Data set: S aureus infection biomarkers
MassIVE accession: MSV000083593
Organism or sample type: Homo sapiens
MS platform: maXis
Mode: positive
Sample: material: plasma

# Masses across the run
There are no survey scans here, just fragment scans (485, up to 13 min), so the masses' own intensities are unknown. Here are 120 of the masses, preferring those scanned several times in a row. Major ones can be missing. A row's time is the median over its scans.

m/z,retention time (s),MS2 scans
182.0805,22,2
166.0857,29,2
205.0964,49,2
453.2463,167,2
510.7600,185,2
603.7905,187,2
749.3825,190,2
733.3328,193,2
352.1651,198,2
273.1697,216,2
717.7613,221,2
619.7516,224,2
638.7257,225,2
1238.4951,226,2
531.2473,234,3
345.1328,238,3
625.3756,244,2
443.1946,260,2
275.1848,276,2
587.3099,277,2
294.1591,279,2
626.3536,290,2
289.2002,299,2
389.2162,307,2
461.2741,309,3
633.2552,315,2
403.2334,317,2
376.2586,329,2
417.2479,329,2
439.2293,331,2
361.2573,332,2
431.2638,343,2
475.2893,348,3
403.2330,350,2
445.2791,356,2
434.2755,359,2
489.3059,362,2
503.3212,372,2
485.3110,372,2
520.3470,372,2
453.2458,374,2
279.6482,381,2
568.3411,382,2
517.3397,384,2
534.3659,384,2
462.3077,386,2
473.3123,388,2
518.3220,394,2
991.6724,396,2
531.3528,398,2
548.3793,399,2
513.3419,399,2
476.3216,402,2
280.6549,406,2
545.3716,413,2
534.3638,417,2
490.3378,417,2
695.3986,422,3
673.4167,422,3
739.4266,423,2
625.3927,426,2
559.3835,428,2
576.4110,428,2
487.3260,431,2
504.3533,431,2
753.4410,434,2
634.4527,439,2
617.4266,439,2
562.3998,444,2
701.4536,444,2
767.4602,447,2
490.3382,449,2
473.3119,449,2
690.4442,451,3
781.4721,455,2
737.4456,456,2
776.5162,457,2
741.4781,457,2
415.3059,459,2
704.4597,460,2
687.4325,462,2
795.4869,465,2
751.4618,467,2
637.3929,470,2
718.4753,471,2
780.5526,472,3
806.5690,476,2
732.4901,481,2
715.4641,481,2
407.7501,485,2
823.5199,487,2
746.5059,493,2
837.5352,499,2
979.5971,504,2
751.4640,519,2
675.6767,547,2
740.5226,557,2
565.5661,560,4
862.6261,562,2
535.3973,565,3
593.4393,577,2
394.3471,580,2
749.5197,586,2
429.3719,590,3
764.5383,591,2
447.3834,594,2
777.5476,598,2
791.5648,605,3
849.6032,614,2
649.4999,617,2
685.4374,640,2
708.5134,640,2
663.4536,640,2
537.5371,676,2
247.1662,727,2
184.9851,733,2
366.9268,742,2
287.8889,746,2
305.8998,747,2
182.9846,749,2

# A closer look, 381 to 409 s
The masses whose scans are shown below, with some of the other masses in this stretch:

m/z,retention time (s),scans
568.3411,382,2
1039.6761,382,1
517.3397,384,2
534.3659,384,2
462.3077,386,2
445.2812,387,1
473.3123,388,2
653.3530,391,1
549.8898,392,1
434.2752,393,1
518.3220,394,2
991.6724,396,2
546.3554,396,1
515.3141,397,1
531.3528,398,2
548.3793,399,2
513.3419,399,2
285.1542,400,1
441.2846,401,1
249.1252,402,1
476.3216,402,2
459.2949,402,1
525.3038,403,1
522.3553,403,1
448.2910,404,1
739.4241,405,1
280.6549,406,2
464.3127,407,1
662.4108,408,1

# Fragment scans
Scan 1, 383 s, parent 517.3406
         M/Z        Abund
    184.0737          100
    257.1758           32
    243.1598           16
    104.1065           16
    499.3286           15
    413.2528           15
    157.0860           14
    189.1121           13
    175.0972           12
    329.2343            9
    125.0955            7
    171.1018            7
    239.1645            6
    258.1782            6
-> Ion C26H50N2O6P+, likely [M+H]+ of C26H49N2O6P; structure open. Confidence 0.93.
Assigned peaks: 499.3286 C26H48N2O5P+ (H2O lost); 413.2528 C21H38N2O4P+; 175.0972 C11H13NO+•; 171.1018 C9H15O3+; 157.0860 C8H13O3+; 125.0955 C8H13O+; 104.1065 C5H14NO+

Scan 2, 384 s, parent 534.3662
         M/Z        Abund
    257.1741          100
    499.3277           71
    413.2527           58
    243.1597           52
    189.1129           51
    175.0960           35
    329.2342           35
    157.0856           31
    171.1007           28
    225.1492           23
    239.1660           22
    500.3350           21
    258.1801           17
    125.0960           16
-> Elutes with scan 1, and the two masses fit one molecule, C26H49N2O6P, as [M+H]+ there and [M+NH4]+ here. Without that clue: Ion formula probably C27H52NO9+. Confidence 0.90.
Assigned peaks: 500.3350 C27H48O8+•; 499.3277 C27H47O8+ (H2O + NH3 lost); 257.1741 C14H25O4+; 243.1597 C13H23O4+; 239.1660 C17H21N+•; 225.1492 C13H21O3+; 189.1129 C12H15NO+•; 175.0960 C8H15O4+; 171.1007 C9H15O3+; 157.0856 C8H13O3+; 125.0960 C8H13O+

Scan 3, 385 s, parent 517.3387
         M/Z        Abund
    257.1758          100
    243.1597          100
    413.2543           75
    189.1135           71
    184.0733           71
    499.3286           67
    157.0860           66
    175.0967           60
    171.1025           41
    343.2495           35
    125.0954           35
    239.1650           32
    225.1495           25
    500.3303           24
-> Ion C26H50N2O6P+, likely [M+H]+ of C26H49N2O6P; structure open. Confidence 0.91.
Assigned peaks: 499.3286 C26H48N2O5P+ (H2O lost); 413.2543 C21H38N2O4P+; 184.0733 C5H15NO4P+; 157.0860 C8H13O3+; 125.0954 C8H13O+

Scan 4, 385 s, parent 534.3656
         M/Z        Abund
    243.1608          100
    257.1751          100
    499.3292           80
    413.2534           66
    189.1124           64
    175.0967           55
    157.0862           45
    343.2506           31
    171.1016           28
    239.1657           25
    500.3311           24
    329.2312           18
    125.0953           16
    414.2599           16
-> Appears at about the same time as scan 1, and the two masses fit one molecule, C26H49N2O6P, as [M+H]+ there and [M+NH4]+ here. Without that clue: Ion formula probably C27H52NO9+. Confidence 0.90.
Assigned peaks: 414.2599 C22H38O7+•; 329.2312 C18H33O5+; 257.1751 C14H25O4+; 243.1608 C16H21NO+•; 239.1657 C17H21N+•; 189.1124 C9H17O4+; 175.0967 C8H15O4+; 171.1016 C9H15O3+; 157.0862 C8H13O3+; 125.0953 C8H13O+

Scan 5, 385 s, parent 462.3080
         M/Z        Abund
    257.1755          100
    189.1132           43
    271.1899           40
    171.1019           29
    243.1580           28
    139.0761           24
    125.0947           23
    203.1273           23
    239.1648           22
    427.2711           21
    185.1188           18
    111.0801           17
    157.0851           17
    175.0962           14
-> Ion formula probably C23H44NO8+. This spectrum alone may not be enough to confirm it. Confidence 0.57.
Assigned peaks: 271.1899 C15H27O4+; 257.1755 C14H25O4+; 243.1580 C13H23O4+; 239.1648 C14H23O3+; 203.1273 C10H19O4+; 189.1132 C12H15NO+•; 185.1188 C13H15N+•; 175.0962 C8H15O4+; 171.1019 C9H15O3+; 157.0851 C8H13O3+; 125.0947 C8H13O+; 111.0801 C7H11O+

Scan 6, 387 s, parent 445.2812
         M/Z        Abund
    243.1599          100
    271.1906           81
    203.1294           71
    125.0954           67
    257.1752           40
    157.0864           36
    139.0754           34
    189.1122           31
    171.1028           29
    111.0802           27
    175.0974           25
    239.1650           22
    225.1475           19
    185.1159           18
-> Candidate ion formulas, none certain: C22H42N2O5P+ 0.43; C24H37N4O4+ 0.15.

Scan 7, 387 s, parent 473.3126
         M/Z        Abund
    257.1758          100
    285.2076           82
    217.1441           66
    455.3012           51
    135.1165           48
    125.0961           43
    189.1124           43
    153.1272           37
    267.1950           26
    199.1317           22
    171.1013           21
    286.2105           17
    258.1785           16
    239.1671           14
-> Candidate ion formulas, none certain: C26H41N4O4+ 0.45. Losses from the precursor: H2O to 455.3012. By mass alone: 135.1165 C10H15+.

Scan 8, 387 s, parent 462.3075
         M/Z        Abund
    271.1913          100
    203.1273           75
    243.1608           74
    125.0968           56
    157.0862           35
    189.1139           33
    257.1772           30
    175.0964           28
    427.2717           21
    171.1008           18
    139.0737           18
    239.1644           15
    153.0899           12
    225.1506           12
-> By mass alone: 125.0968 C8H13O+.

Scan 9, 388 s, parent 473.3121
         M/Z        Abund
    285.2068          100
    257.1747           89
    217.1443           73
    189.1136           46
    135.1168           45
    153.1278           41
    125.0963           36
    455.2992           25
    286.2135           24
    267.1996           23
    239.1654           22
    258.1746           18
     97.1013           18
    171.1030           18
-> Candidate ion formulas, none certain: C26H41N4O4+ 0.23. Losses from the precursor: H2O to 455.2992. By mass alone: 153.1278 C10H17O+, 135.1168 C10H15+, 125.0963 C8H13O+, 97.1013 C7H13+.

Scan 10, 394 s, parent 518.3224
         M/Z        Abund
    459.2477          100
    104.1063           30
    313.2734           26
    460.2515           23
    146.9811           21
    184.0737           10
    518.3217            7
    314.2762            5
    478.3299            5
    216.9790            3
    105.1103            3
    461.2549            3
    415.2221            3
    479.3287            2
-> Lipid LPC 16:0 (C24H50NO7P, [M+Na]+); chains and positions are not fixed. Confidence 0.96.
Assigned peaks: 478.3299 C24H49NO6P+ (HNaO lost); 459.2477 C21H41NaO7P+ (C3H9N lost); 313.2734 C19H37O3+; 146.9811 C2H5NaO4P+; 104.1063 C5H14NO+

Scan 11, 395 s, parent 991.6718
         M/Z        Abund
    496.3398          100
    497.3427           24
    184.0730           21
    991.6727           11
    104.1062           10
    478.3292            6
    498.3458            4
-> Appears at about the same time as scan 10, and together they fit one molecule, C24H50NO7P, as [M+Na]+ there and [2M+H]+ here. So this ion is probably C48H101N2O14P2+.
Assigned peaks: 991.6727 C48H101N2O14P2+ (precursor); 184.0730 C5H15NO4P+; 104.1062 C5H14NO+

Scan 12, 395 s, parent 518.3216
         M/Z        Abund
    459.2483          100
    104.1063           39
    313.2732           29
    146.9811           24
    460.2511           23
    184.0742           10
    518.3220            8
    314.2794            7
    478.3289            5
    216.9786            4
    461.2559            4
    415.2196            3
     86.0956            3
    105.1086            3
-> C24H50NO7P, [M+Na]+: LPC 16:0 or an isomer (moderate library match).
Assigned peaks: 518.3220 C24H50NNaO7P+ (precursor); 459.2483 C21H41NaO7P+ (C3H9N lost); 415.2196 C19H37NaO6P+; 313.2732 C19H37O3+; 146.9811 C2H5NaO4P+; 104.1063 C5H14NO+; 86.0956 C5H12N+

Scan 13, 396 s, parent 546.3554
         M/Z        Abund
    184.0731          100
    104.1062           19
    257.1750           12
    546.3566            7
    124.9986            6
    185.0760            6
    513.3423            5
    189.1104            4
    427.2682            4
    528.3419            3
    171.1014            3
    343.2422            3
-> LPC 20:3, C28H52NO7P, [M+H]+; lysophosphatidylcholine by its class-specific fragments.
Assigned peaks: 546.3566 C28H53NO7P+ (precursor); 257.1750 C14H25O4+; 189.1104 C9H17O4+; 184.0731 C5H15NO4P+; 124.9986 C2H6O4P+; 104.1062 C5H14NO+

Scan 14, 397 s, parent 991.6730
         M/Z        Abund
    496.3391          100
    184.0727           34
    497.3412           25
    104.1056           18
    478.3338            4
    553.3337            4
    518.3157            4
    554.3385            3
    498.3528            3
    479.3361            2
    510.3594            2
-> Comes out with scan 10, and the two masses fit one molecule, C24H50NO7P, as [M+Na]+ there and [2M+H]+ here. So this ion is probably C48H101N2O14P2+.
Assigned peaks: 184.0727 C5H15NO4P+; 104.1056 C5H14NO+

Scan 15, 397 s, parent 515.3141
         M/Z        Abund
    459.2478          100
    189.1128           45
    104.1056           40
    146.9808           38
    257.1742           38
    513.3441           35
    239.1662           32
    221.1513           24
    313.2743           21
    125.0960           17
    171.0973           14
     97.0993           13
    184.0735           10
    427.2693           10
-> Losses from the precursor: C4H8 to 459.2478. By mass alone: 104.1056 C5H14NO+. Possible markers: 104.1056 (choline).

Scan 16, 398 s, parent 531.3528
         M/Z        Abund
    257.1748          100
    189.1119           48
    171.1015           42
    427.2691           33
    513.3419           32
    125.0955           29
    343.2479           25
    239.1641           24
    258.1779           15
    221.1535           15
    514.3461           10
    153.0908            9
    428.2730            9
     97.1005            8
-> Ion formula probably C28H51O9+. Confidence 0.56.
Assigned peaks: 513.3419 C28H49O8+ (H2O lost); 427.2691 C23H39O7+; 343.2479 C19H35O5+; 257.1748 C14H25O4+; 239.1641 C14H23O3+; 221.1535 C14H21O2+; 189.1119 C9H17O4+; 171.1015 C9H15O3+; 153.0908 C9H13O2+; 125.0955 C8H13O+; 97.1005 C7H13+
Chance of each structure for C28H50O9 [M+H]+: CC(C)(CO)COC(=O)CCCCCCCC(=O)OCC(C)(C)COC(=O)CCCCCCCC(=O)O (in silico) 0.10; not listed 0.90

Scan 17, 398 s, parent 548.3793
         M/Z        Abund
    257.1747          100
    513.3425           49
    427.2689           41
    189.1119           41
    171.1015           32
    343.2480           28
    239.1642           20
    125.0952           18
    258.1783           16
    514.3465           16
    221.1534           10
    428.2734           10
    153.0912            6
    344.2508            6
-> Ion C28H54NO9+, likely [M+NH4]+ of C28H50O9; structure open. Confidence 0.74.
Assigned peaks: 513.3425 C28H49O8+ (H2O + NH3 lost); 343.2480 C19H35O5+; 257.1747 C14H25O4+; 239.1642 C14H23O3+; 221.1534 C14H21O2+; 189.1119 C9H17O4+; 171.1015 C9H15O3+; 153.0912 C9H13O2+; 125.0952 C8H13O+

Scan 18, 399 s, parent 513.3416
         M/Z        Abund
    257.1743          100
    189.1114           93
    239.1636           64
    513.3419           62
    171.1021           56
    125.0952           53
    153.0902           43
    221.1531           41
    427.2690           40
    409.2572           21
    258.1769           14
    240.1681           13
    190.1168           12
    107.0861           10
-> Appears at about the same time as scan 17, and the two masses fit one molecule, C28H50O9, as [M+NH4]+ there and [M+H-H2O]+ here. The ion is then C28H49O8+.
Assigned peaks: 513.3419 C28H49O8+ (precursor); 427.2690 C23H39O7+ (C5H10O lost); 409.2572 C23H37O6+; 257.1743 C14H25O4+; 239.1636 C14H23O3+; 221.1531 C14H21O2+; 189.1114 C9H17O4+; 171.1021 C9H15O3+; 153.0902 C9H13O2+; 125.0952 C8H13O+; 107.0861 C8H11+

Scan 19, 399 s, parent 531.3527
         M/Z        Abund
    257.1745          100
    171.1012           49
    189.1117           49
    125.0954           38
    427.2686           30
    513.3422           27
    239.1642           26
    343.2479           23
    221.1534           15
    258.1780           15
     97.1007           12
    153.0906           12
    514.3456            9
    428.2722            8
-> Elutes with scan 17, and together they fit one molecule, C28H50O9, as [M+NH4]+ there and [M+H]+ here. The ion is then C28H51O9+.
Assigned peaks: 513.3422 C28H49O8+ (H2O lost); 427.2686 C23H39O7+; 343.2479 C19H35O5+; 257.1745 C14H25O4+; 239.1642 C14H23O3+; 221.1534 C14H21O2+; 189.1117 C9H17O4+; 171.1012 C9H15O3+; 153.0906 C9H13O2+; 125.0954 C8H13O+; 97.1007 C7H13+
Chance of each structure for C28H50O9 [M+H]+: CC(C)(CO)COC(=O)CCCCCCCC(=O)OCC(C)(C)COC(=O)CCCCCCCC(=O)O (in silico) 0.10; not listed 0.90

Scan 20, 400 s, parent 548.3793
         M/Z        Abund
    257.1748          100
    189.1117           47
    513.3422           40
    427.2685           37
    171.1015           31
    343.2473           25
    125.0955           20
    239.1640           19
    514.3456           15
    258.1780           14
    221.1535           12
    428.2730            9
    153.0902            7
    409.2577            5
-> Ion C28H54NO9+, likely [M+NH4]+ of C28H50O9; structure open. Confidence 0.74.
Assigned peaks: 513.3422 C28H49O8+ (H2O + NH3 lost); 343.2473 C19H35O5+; 257.1748 C14H25O4+; 239.1640 C14H23O3+; 221.1535 C14H21O2+; 189.1117 C9H17O4+; 171.1015 C9H15O3+; 153.0902 C9H13O2+; 125.0955 C8H13O+

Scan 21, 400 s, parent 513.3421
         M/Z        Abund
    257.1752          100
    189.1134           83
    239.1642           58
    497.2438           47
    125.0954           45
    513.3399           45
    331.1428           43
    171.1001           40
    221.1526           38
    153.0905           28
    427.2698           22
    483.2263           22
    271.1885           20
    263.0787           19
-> Comes out with scan 17, and together they fit one molecule, C28H50O9, as [M+NH4]+ there and [M+H-H2O]+ here. So this ion is probably C28H49O8+.
Assigned peaks: 513.3399 C28H49O8+ (precursor); 427.2698 C23H39O7+ (C5H10O lost); 271.1885 C15H27O4+; 257.1752 C14H25O4+; 239.1642 C14H23O3+; 221.1526 C14H21O2+; 171.1001 C9H15O3+; 153.0905 C9H13O2+; 125.0954 C8H13O+

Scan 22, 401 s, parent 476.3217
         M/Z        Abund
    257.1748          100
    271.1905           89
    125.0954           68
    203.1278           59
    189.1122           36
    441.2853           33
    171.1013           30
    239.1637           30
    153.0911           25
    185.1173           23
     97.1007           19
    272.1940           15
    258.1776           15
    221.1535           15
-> Ion C24H46NO8+, likely [M+NH4]+ of C24H42O8; structure open. Confidence 1.00.
Assigned peaks: 441.2853 C24H41O7+ (H2O + NH3 lost); 271.1905 C15H27O4+; 257.1748 C14H25O4+; 239.1637 C14H23O3+; 221.1535 C14H21O2+; 203.1278 C10H19O4+; 189.1122 C9H17O4+; 185.1173 C10H17O3+; 171.1013 C9H15O3+; 153.0911 C9H13O2+; 125.0954 C8H13O+; 97.1007 C7H13+

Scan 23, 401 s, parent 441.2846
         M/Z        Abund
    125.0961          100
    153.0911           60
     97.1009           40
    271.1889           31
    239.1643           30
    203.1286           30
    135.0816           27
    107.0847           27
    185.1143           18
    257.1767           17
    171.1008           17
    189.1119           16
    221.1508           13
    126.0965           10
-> Elutes with scan 22, and together they fit one molecule, C24H42O8, as [M+NH4]+ there and [M+H-H2O]+ here. So this ion is probably C24H41O7+.
Assigned peaks: 271.1889 C15H27O4+; 239.1643 C14H23O3+; 189.1119 C9H17O4+; 171.1008 C9H15O3+; 153.0911 C9H13O2+; 125.0961 C8H13O+; 107.0847 C8H11+; 97.1009 C7H13+

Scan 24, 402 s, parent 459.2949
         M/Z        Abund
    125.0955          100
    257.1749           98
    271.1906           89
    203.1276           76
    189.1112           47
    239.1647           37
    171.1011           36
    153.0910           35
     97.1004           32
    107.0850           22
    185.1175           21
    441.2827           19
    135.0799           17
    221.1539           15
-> Appears at about the same time as scan 22, and the two masses fit one molecule, C24H42O8, as [M+NH4]+ there and [M+H]+ here. So this ion is probably C24H43O8+.
Assigned peaks: 441.2827 C24H41O7+ (H2O lost); 271.1906 C15H27O4+; 257.1749 C14H25O4+; 239.1647 C14H23O3+; 221.1539 C14H21O2+; 203.1276 C10H19O4+; 189.1112 C9H17O4+; 185.1175 C10H17O3+; 171.1011 C9H15O3+; 153.0910 C9H13O2+; 135.0799 C9H11O+; 125.0955 C8H13O+; 107.0850 C8H11+; 97.1004 C7H13+
Chance of each structure for C24H42O8 [M+H]+: COC(=O)CCCCCCCC(=O)OCC(C)(C)COC(=O)CCCCCCCC(=O)O (in silico) 0.19; not listed 0.81

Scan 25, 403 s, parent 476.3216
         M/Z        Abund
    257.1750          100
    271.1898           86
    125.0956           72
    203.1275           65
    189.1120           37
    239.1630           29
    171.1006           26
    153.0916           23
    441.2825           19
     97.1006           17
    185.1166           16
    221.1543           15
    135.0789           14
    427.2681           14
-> Ion C24H46NO8+, likely [M+NH4]+ of C24H42O8; structure open. Confidence 1.00.
Assigned peaks: 441.2825 C24H41O7+ (H2O + NH3 lost); 427.2681 C23H39O7+; 271.1898 C15H27O4+; 257.1750 C14H25O4+; 239.1630 C14H23O3+; 221.1543 C14H21O2+; 203.1275 C10H19O4+; 189.1120 C9H17O4+; 185.1166 C10H17O3+; 171.1006 C9H15O3+; 135.0789 C9H11O+; 125.0956 C8H13O+; 97.1006 C7H13+

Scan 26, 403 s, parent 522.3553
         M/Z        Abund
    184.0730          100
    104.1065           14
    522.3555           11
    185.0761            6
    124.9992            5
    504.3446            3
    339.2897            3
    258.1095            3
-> lysophosphatidylcholine; LPC 18:1; C26H52NO7P; [M+H]+.
Assigned peaks: 522.3555 C26H53NO7P+ (precursor); 184.0730 C5H15NO4P+; 124.9992 C2H6O4P+; 104.1065 C5H14NO+

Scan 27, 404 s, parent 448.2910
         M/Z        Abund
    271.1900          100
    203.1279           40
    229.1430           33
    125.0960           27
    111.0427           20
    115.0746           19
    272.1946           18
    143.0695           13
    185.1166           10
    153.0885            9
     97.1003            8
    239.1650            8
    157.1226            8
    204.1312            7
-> By mass alone: 157.1226 C9H17O2+, 97.1003 C7H13+.

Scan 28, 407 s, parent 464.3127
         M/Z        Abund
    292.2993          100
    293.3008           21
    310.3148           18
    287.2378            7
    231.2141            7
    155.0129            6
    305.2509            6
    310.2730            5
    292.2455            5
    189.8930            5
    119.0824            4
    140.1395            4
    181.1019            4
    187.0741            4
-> A weak lead: LPE O-18:2, C23H46NO6P, [M+H]+. Confidence 0.54.
Assigned peaks: 310.2730 C19H36NO2+; 292.2993 C20H38N+; 287.2378 C20H31O+; 187.0741 C12H11O2+

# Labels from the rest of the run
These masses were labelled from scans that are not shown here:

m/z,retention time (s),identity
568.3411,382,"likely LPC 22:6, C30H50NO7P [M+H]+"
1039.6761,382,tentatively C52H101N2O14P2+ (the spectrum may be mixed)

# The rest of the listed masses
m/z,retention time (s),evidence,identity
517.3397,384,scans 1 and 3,probably C26H49N2O6P [M+H]+
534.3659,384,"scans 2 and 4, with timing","tentatively C27H52NO9+, though it may just be [M+NH4]+ of the molecule that gives 517.3397 (C26H49N2O6P)"
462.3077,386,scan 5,tentatively C23H44NO8+
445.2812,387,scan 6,unassigned
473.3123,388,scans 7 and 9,unassigned
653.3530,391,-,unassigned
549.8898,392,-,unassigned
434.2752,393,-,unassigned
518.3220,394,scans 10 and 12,"LPC 16:0, C24H50NO7P [M+Na]+"
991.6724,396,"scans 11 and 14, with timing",probably [2M+H]+ of the molecule that gives 518.3220 (LPC 16:0)
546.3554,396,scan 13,"LPC 20:3, C28H52NO7P [M+H]+"
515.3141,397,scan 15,unassigned
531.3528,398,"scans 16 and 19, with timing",probably [M+H]+ of the molecule that gives 548.3793 (C28H50O9)
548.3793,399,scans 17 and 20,probably C28H50O9 [M+NH4]+
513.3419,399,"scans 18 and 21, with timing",probably [M+H-H2O]+ of the molecule that gives 548.3793 (C28H50O9)
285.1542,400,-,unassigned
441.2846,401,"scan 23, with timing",probably [M+H-H2O]+ of the molecule that gives 459.2949 (C24H42O8)
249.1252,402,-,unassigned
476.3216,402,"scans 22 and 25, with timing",probably [M+NH4]+ of the molecule that gives 459.2949 (C24H42O8)
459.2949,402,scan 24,probably C24H42O8 [M+H]+
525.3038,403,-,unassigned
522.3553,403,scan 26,"LPC 18:1, C26H52NO7P [M+H]+"
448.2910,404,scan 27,unassigned
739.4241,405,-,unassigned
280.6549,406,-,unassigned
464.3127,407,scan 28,"tentatively LPE O-18:2, C23H46NO6P [M+H]+"
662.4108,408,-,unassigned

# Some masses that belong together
- At 394 s, 2 masses probably come from one molecule, LPC 16:0 (C24H50NO7P): 518.3220 [M+Na]+ and 991.6724 [2M+H]+.
- At 399 s, 3 masses probably come from one molecule, C28H50O9: 548.3793 [M+NH4]+, 531.3528 [M+H]+ and 513.3419 [M+H-H2O]+.
- At 402 s, 3 masses probably come from one molecule, C24H42O8: 459.2949 [M+H]+, 476.3216 [M+NH4]+ and 441.2846 [M+H-H2O]+.